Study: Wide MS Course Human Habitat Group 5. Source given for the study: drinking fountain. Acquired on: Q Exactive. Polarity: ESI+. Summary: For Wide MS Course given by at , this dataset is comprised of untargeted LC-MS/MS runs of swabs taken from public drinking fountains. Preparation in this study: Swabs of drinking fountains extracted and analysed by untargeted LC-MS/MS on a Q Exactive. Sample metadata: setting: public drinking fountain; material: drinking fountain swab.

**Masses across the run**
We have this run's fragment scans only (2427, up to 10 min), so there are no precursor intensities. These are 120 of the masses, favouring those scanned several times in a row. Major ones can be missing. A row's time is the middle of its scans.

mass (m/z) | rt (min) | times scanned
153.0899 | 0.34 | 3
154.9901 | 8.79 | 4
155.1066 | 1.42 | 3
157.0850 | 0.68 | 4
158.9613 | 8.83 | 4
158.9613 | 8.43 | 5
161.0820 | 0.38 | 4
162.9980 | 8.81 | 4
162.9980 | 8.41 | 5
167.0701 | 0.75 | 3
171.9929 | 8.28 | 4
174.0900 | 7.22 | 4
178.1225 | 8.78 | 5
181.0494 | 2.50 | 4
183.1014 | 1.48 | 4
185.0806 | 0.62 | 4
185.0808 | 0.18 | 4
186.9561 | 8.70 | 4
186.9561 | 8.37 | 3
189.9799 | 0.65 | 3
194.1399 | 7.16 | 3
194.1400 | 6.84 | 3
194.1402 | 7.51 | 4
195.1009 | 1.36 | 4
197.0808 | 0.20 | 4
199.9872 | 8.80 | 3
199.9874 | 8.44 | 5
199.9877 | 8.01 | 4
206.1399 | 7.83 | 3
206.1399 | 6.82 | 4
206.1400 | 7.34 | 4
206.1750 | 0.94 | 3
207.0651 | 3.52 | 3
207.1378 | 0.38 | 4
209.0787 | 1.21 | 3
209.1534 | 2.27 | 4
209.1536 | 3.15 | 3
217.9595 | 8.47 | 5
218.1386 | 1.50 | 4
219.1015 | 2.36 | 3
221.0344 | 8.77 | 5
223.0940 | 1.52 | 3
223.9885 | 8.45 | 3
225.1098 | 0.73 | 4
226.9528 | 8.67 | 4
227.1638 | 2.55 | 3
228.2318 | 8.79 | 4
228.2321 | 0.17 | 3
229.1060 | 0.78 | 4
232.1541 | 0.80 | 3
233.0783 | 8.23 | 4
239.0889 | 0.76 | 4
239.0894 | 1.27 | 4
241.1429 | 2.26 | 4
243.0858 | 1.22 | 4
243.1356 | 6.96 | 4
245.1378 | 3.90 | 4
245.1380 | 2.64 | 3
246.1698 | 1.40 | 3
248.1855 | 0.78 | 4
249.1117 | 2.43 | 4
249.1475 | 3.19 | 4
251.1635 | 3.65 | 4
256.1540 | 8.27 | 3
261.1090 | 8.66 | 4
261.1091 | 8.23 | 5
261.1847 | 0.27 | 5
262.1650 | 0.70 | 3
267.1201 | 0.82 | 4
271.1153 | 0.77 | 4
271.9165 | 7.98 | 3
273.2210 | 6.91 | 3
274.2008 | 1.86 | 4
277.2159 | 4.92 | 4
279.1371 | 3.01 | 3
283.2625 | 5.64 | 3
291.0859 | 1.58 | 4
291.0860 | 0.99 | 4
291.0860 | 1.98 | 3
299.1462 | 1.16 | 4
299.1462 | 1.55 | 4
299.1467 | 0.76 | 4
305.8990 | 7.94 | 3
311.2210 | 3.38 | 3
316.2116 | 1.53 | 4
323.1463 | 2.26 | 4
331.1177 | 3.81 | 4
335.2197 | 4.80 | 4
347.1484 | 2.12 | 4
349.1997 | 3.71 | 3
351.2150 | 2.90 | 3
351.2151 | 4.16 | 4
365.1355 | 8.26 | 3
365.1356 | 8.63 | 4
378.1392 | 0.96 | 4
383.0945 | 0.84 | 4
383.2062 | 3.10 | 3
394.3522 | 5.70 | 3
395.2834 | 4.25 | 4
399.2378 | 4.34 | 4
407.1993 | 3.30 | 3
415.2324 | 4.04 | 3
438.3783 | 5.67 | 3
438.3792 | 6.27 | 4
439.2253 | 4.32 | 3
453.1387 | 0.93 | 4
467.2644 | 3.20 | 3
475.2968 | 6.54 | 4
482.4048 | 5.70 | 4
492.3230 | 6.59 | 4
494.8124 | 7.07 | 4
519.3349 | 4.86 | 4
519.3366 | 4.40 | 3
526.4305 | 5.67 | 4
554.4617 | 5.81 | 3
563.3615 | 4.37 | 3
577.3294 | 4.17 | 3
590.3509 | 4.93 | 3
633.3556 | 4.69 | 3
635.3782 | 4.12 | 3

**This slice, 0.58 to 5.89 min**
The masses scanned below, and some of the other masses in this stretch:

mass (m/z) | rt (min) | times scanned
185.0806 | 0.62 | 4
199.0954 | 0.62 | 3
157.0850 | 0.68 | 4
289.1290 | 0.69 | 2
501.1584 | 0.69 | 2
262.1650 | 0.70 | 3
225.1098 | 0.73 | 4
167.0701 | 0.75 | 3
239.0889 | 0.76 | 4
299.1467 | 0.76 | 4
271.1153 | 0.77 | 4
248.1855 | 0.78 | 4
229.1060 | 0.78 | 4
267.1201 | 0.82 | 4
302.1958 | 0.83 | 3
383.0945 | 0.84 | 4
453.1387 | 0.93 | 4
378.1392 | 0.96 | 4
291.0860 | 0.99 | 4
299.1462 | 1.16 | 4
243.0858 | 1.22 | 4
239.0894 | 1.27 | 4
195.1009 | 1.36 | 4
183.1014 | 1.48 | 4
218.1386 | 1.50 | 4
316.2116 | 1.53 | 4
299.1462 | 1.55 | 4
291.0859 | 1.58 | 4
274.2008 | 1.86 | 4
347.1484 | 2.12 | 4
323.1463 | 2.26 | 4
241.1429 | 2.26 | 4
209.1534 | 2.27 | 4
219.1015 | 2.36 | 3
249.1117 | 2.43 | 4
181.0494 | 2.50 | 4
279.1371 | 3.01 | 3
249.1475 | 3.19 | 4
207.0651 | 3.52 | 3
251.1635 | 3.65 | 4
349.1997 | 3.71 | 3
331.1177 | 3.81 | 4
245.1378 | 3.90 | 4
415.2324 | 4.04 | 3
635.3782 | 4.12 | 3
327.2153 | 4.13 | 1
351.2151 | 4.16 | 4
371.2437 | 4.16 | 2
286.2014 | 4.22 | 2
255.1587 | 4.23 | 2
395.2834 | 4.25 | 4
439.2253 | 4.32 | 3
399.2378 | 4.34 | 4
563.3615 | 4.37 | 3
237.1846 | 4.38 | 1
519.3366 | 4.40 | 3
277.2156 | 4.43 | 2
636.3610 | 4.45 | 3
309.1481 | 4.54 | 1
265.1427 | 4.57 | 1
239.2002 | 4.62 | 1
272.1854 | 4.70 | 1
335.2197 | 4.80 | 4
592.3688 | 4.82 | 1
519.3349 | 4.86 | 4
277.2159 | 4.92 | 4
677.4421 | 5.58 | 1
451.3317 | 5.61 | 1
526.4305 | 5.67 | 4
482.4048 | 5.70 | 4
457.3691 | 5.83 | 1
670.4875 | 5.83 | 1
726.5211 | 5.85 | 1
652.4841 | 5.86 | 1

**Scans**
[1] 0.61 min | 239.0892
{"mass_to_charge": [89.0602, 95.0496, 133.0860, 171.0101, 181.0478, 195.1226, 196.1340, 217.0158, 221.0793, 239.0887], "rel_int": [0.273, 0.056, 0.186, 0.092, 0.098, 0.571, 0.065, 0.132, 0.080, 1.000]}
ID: Mass differences fit H2O to 221.0793. Composition C10H16NaO5+; not identified further. A better scan would help confirm this.

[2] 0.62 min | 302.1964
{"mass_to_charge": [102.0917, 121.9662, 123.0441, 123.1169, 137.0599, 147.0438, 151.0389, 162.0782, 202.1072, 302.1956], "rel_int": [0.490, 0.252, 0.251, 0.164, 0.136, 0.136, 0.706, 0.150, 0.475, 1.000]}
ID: Tentatively CC1(C)CC(OC(=O)CCC(=O)O)CC(C)(C)N1CCO (C15H27NO5, [M+H]+). A better scan would help confirm this.
Candidates for C15H27NO5 [M+H]+, with the chance of each:
  CC1(C)CC(OC(=O)CCC(=O)O)CC(C)(C)N1CCO 0.63
  something else 0.37

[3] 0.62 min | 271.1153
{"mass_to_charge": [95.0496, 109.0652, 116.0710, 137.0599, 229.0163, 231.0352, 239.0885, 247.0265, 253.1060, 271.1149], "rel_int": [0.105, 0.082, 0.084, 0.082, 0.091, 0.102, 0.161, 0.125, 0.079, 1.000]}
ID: Mass differences fit H2O to 253.1060, CH4O to 239.0885. Low-mass fragments fit 116.0710 C5H10NO2+, 109.0652 C7H9O+, 95.0496 C6H7O+. No formula scored well. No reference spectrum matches.

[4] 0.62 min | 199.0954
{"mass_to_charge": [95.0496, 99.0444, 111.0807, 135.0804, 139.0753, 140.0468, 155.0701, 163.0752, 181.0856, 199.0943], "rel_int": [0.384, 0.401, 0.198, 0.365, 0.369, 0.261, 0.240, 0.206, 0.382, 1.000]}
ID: Mass differences fit H2O to 181.0856, 2 H2O to 163.0752, C2H4O2 to 139.0753. Low-mass fragments fit 111.0807 C7H11O+, 99.0444 C5H7O2+, 95.0496 C6H7O+. No formula scored well. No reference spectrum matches.

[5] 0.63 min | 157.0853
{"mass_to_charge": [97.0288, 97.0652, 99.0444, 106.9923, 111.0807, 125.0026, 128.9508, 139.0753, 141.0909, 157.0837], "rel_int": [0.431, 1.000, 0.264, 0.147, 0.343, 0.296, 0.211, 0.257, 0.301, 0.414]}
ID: Mass differences fit H2O to 139.0753, CH2O2 to 111.0807, C2H4O2 to 97.0652. Composition C8H13O3+; not identified further. A better scan would help confirm this.

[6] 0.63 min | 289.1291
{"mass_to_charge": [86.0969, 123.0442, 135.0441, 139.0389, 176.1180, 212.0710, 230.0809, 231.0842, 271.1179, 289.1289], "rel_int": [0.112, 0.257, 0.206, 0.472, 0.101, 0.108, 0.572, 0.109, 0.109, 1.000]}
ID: Mass differences fit H2O to 271.1179. C14H17N4O3+; most likely C14H16N4O3 as [M+H]+. No structure assigned.

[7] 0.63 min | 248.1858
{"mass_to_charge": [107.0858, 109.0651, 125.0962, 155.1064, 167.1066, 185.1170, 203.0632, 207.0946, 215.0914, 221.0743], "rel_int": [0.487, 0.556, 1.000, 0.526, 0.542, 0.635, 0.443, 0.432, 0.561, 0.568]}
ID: Ion formula probably C12H26NO4+. A better scan would help confirm this. Much of the strong signal is not assigned to this ion.

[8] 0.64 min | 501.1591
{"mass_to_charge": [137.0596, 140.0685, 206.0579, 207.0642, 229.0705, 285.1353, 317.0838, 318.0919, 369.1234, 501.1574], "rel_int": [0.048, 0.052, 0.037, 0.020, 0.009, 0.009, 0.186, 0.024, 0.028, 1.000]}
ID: Assigned product ions: 317.0838 C11H18NaO9+, 229.0705 C10H13O6+, 207.0642 C11H11O4+, 137.0596 C8H9O2+. Tentatively COc1cc(OC)c(OC2OC(COC3OCC(O)(CO)C3O)C(O)C(O)C2O)c(OC)c1 or a related isomer (C20H30O13, [M+Na]+). Likely class: Organooxygen compounds.

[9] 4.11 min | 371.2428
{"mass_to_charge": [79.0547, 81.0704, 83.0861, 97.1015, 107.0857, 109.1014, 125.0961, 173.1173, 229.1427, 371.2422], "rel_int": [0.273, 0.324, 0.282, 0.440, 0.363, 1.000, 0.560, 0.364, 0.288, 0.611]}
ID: Fragment formulas: 173.1173 C9H17O3+, 109.1014 C8H13+, 107.0857 C8H11+, 97.1015 C7H13+. Formula only (level 4): C20H34O6, [M+H]+.

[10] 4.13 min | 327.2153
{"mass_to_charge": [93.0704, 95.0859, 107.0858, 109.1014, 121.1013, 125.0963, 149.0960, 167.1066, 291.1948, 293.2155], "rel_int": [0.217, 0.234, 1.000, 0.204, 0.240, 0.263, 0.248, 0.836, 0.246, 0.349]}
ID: C18H31O5+; most likely C18H30O5 as [M+H]+. No structure assigned.

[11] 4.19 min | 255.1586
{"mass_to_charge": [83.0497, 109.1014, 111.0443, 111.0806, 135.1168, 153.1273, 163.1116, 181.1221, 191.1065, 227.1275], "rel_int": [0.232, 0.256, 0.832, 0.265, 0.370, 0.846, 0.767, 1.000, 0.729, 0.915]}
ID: Fragments: 227.1275 C12H19O4+, 181.1221 C11H17O2+, 153.1273 C10H17O+. Composition C14H23O4+; not identified further.

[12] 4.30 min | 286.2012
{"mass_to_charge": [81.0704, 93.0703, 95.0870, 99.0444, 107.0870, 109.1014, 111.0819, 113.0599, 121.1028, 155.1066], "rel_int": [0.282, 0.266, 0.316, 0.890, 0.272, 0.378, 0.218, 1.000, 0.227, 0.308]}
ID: Composition C15H28NO4+; not identified further.

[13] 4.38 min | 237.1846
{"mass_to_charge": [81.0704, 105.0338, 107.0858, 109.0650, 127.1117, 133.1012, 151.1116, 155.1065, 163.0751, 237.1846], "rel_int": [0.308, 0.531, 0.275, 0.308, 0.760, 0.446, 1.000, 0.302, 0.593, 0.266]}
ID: Assigned ions: 155.1065 C9H15O2+, 151.1116 C10H15O+, 127.1117 C8H15O+, 109.0650 C7H9O+, 105.0338 C7H5O+, 81.0704 C6H9+. C15H25O2+; most likely C15H24O2 as [M+H]+. No structure assigned.

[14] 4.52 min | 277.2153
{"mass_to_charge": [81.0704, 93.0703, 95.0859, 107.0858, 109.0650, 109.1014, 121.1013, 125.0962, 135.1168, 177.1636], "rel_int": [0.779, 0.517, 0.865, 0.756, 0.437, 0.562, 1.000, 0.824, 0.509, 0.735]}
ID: Composition C18H29O2+; not identified further.

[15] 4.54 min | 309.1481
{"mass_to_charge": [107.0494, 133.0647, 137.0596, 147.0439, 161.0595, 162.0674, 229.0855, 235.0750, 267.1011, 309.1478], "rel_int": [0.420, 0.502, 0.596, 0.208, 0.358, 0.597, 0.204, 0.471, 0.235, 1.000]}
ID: Peaks explained: 235.0750 C16H11O2+, 137.0596 C8H9O2+, 133.0647 C9H9O+. Composition C20H21O3+; not identified further.

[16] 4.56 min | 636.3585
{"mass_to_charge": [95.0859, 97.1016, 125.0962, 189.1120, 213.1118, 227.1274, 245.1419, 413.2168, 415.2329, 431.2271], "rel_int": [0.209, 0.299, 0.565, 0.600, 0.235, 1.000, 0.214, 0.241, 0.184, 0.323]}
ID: Assigned ions: 227.1274 C12H19O4+, 189.1120 C9H17O4+. Composition C30H54NO13+; not identified further.

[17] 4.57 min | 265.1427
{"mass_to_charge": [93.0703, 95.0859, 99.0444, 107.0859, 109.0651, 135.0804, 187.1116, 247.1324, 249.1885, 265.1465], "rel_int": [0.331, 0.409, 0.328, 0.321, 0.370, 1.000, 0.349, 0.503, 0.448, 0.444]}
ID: Fragment formulas: 247.1324 C15H19O3+, 187.1116 C13H15O+, 109.0651 C7H9O+, 99.0444 C5H7O2+, 95.0859 C7H11+, 93.0703 C7H9+. Composition C15H21O4+; not identified further.

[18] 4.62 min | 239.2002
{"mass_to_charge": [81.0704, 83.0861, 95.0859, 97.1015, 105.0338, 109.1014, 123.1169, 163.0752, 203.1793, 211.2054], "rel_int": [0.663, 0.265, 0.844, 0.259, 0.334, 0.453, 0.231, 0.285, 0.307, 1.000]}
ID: Composition C15H27O2+; not identified further.

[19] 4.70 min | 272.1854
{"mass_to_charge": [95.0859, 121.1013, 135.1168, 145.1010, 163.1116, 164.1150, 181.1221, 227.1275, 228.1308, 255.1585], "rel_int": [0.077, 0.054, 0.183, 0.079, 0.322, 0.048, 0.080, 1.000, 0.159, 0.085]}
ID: Composition C14H26NO4+; not identified further.

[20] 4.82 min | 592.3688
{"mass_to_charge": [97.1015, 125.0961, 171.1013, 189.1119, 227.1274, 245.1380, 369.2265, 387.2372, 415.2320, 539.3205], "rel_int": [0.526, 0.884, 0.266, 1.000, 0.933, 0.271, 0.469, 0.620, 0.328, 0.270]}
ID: C29H54NO11+; most likely C29H50O11 as [M+NH4]+. No structure assigned.

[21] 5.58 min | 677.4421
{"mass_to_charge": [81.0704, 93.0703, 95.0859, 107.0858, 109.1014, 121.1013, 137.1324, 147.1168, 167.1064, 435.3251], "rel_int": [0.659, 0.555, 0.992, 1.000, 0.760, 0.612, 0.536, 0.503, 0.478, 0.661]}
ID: Candidate ion formulas, none certain: C42H61O7+, score 0.63. Top candidate: [M+H]+ of C42H60O7. Under C42H61O7+: fragments: 435.3251 C30H43O2+, 109.1014 C8H13+, 107.0858 C8H11+, 95.0859 C7H11+. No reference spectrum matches.

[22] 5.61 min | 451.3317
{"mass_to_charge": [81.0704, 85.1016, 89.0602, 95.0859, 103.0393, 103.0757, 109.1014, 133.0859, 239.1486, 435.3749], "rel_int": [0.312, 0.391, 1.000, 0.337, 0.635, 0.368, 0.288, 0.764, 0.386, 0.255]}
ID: Low-mass fragments fit 103.0757 C5H11O2+, 103.0393 C4H7O3+, 95.0859 C7H11+, 89.0602 C4H9O2+, 85.1016 C6H13+. Possible markers: 89.0602 (polyethylene glycol unit). No formula scored well. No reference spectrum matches.

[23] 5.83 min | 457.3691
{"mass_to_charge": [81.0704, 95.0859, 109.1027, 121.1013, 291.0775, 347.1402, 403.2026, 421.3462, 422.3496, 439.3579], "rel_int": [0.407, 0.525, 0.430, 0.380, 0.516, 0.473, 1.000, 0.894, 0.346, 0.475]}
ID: Mass differences fit H2O to 439.3579. Assigned product ions: 421.3462 C30H45O+, 95.0859 C7H11+. C30H49O3+; most likely C30H48O3 as [M+H]+. No structure assigned.

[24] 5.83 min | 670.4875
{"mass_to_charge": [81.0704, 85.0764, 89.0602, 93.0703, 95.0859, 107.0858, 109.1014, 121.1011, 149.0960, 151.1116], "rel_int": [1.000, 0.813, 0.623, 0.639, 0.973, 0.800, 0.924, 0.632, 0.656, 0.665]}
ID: Ion formula probably C37H68NO9+. This ion alone may not settle the call.

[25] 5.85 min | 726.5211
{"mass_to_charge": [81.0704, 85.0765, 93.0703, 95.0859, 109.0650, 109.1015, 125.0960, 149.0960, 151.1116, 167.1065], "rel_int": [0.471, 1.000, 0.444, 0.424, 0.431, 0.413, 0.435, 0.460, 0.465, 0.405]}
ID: Low-mass fragments fit 109.0650 C7H9O+, 95.0859 C7H11+, 93.0703 C7H9+, 85.0765 C4H9N2+, 81.0704 C6H9+. No formula scored well. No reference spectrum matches.

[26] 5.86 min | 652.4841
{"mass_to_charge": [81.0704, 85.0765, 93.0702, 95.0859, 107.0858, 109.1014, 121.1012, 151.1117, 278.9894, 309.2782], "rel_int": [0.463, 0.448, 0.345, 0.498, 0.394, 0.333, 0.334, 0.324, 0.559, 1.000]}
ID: Low-mass fragments fit 107.0858 C8H11+, 95.0859 C7H11+, 93.0702 C7H9+, 85.0765 C4H9N2+, 81.0704 C6H9+. No formula scored well. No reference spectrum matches.

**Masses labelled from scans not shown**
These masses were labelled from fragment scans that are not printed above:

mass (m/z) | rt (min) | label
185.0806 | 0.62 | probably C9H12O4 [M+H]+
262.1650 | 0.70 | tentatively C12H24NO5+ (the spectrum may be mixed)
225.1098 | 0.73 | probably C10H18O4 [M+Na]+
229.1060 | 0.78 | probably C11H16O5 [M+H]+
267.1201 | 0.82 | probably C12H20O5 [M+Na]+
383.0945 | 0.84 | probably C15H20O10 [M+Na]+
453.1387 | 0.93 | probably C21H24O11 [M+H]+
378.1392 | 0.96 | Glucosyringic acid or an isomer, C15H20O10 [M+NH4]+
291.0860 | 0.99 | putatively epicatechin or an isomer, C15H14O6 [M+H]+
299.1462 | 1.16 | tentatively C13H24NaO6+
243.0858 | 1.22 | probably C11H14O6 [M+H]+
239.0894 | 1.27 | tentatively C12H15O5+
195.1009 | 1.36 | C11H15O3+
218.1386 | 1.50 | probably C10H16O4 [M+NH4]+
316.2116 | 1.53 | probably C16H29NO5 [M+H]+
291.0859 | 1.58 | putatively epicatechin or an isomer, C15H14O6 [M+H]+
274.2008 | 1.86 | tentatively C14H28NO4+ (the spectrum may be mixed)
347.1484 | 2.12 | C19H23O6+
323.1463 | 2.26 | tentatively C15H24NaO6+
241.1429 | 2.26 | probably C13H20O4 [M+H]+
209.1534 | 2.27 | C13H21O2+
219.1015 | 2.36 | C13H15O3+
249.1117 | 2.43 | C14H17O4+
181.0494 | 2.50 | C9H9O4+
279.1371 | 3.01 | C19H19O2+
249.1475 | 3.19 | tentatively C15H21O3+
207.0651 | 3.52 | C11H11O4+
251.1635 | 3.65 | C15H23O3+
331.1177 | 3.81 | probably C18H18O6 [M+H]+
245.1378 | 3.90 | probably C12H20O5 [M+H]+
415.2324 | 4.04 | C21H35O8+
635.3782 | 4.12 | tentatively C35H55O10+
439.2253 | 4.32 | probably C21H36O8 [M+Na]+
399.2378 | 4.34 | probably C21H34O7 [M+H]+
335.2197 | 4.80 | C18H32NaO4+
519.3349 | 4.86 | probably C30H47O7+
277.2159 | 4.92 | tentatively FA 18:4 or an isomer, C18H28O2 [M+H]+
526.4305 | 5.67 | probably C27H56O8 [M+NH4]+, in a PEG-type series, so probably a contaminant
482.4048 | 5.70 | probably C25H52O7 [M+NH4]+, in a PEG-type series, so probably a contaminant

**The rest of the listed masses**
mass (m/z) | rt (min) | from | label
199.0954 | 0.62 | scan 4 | not assigned
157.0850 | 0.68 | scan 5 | probably C8H13O3+
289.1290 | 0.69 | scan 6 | probably C14H16N4O3 [M+H]+
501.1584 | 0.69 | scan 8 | tentatively COc1cc(OC)c(OC2OC(COC3OCC(O)(CO)C3O)C(O)C(O)C2O)c(OC)c1 or an isomer, C20H30O13 [M+Na]+
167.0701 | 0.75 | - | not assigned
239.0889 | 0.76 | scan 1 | probably C10H16NaO5+
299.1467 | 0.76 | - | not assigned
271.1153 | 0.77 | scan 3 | not assigned
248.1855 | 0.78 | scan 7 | tentatively C12H26NO4+ (the spectrum may be mixed)
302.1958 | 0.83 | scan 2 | tentatively CC1(C)CC(OC(=O)CCC(=O)O)CC(C)(C)N1CCO, C15H27NO5 [M+H]+, usually a lab contaminant
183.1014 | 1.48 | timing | probably [M+H-H2O]+ of the molecule that gives 218.1386 (C10H16O4)
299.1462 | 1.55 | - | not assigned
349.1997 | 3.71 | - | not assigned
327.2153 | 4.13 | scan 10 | probably C18H30O5 [M+H]+
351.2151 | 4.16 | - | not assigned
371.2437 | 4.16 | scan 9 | probably C20H34O6 [M+H]+
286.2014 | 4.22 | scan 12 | C15H28NO4+
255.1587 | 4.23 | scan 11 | C14H23O4+
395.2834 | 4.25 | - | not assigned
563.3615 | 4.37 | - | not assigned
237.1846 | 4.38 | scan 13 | probably C15H24O2 [M+H]+
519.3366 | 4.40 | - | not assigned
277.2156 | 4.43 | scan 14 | C18H29O2+
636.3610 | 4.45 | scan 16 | C30H54NO13+
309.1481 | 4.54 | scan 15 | C20H21O3+
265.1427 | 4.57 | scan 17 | C15H21O4+
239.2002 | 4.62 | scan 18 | C15H27O2+
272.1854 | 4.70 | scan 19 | C14H26NO4+
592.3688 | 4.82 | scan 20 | probably C29H50O11 [M+NH4]+
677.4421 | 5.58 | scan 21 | not assigned
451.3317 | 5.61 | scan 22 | not assigned
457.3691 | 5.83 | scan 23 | probably C30H48O3 [M+H]+
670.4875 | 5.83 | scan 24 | tentatively C37H68NO9+
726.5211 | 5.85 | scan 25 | not assigned
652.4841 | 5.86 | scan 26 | not assigned

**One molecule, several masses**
- At 1.50 min, 2 masses probably come from one molecule, C10H16O4: 218.1386 [M+NH4]+ and 183.1014 [M+H-H2O]+.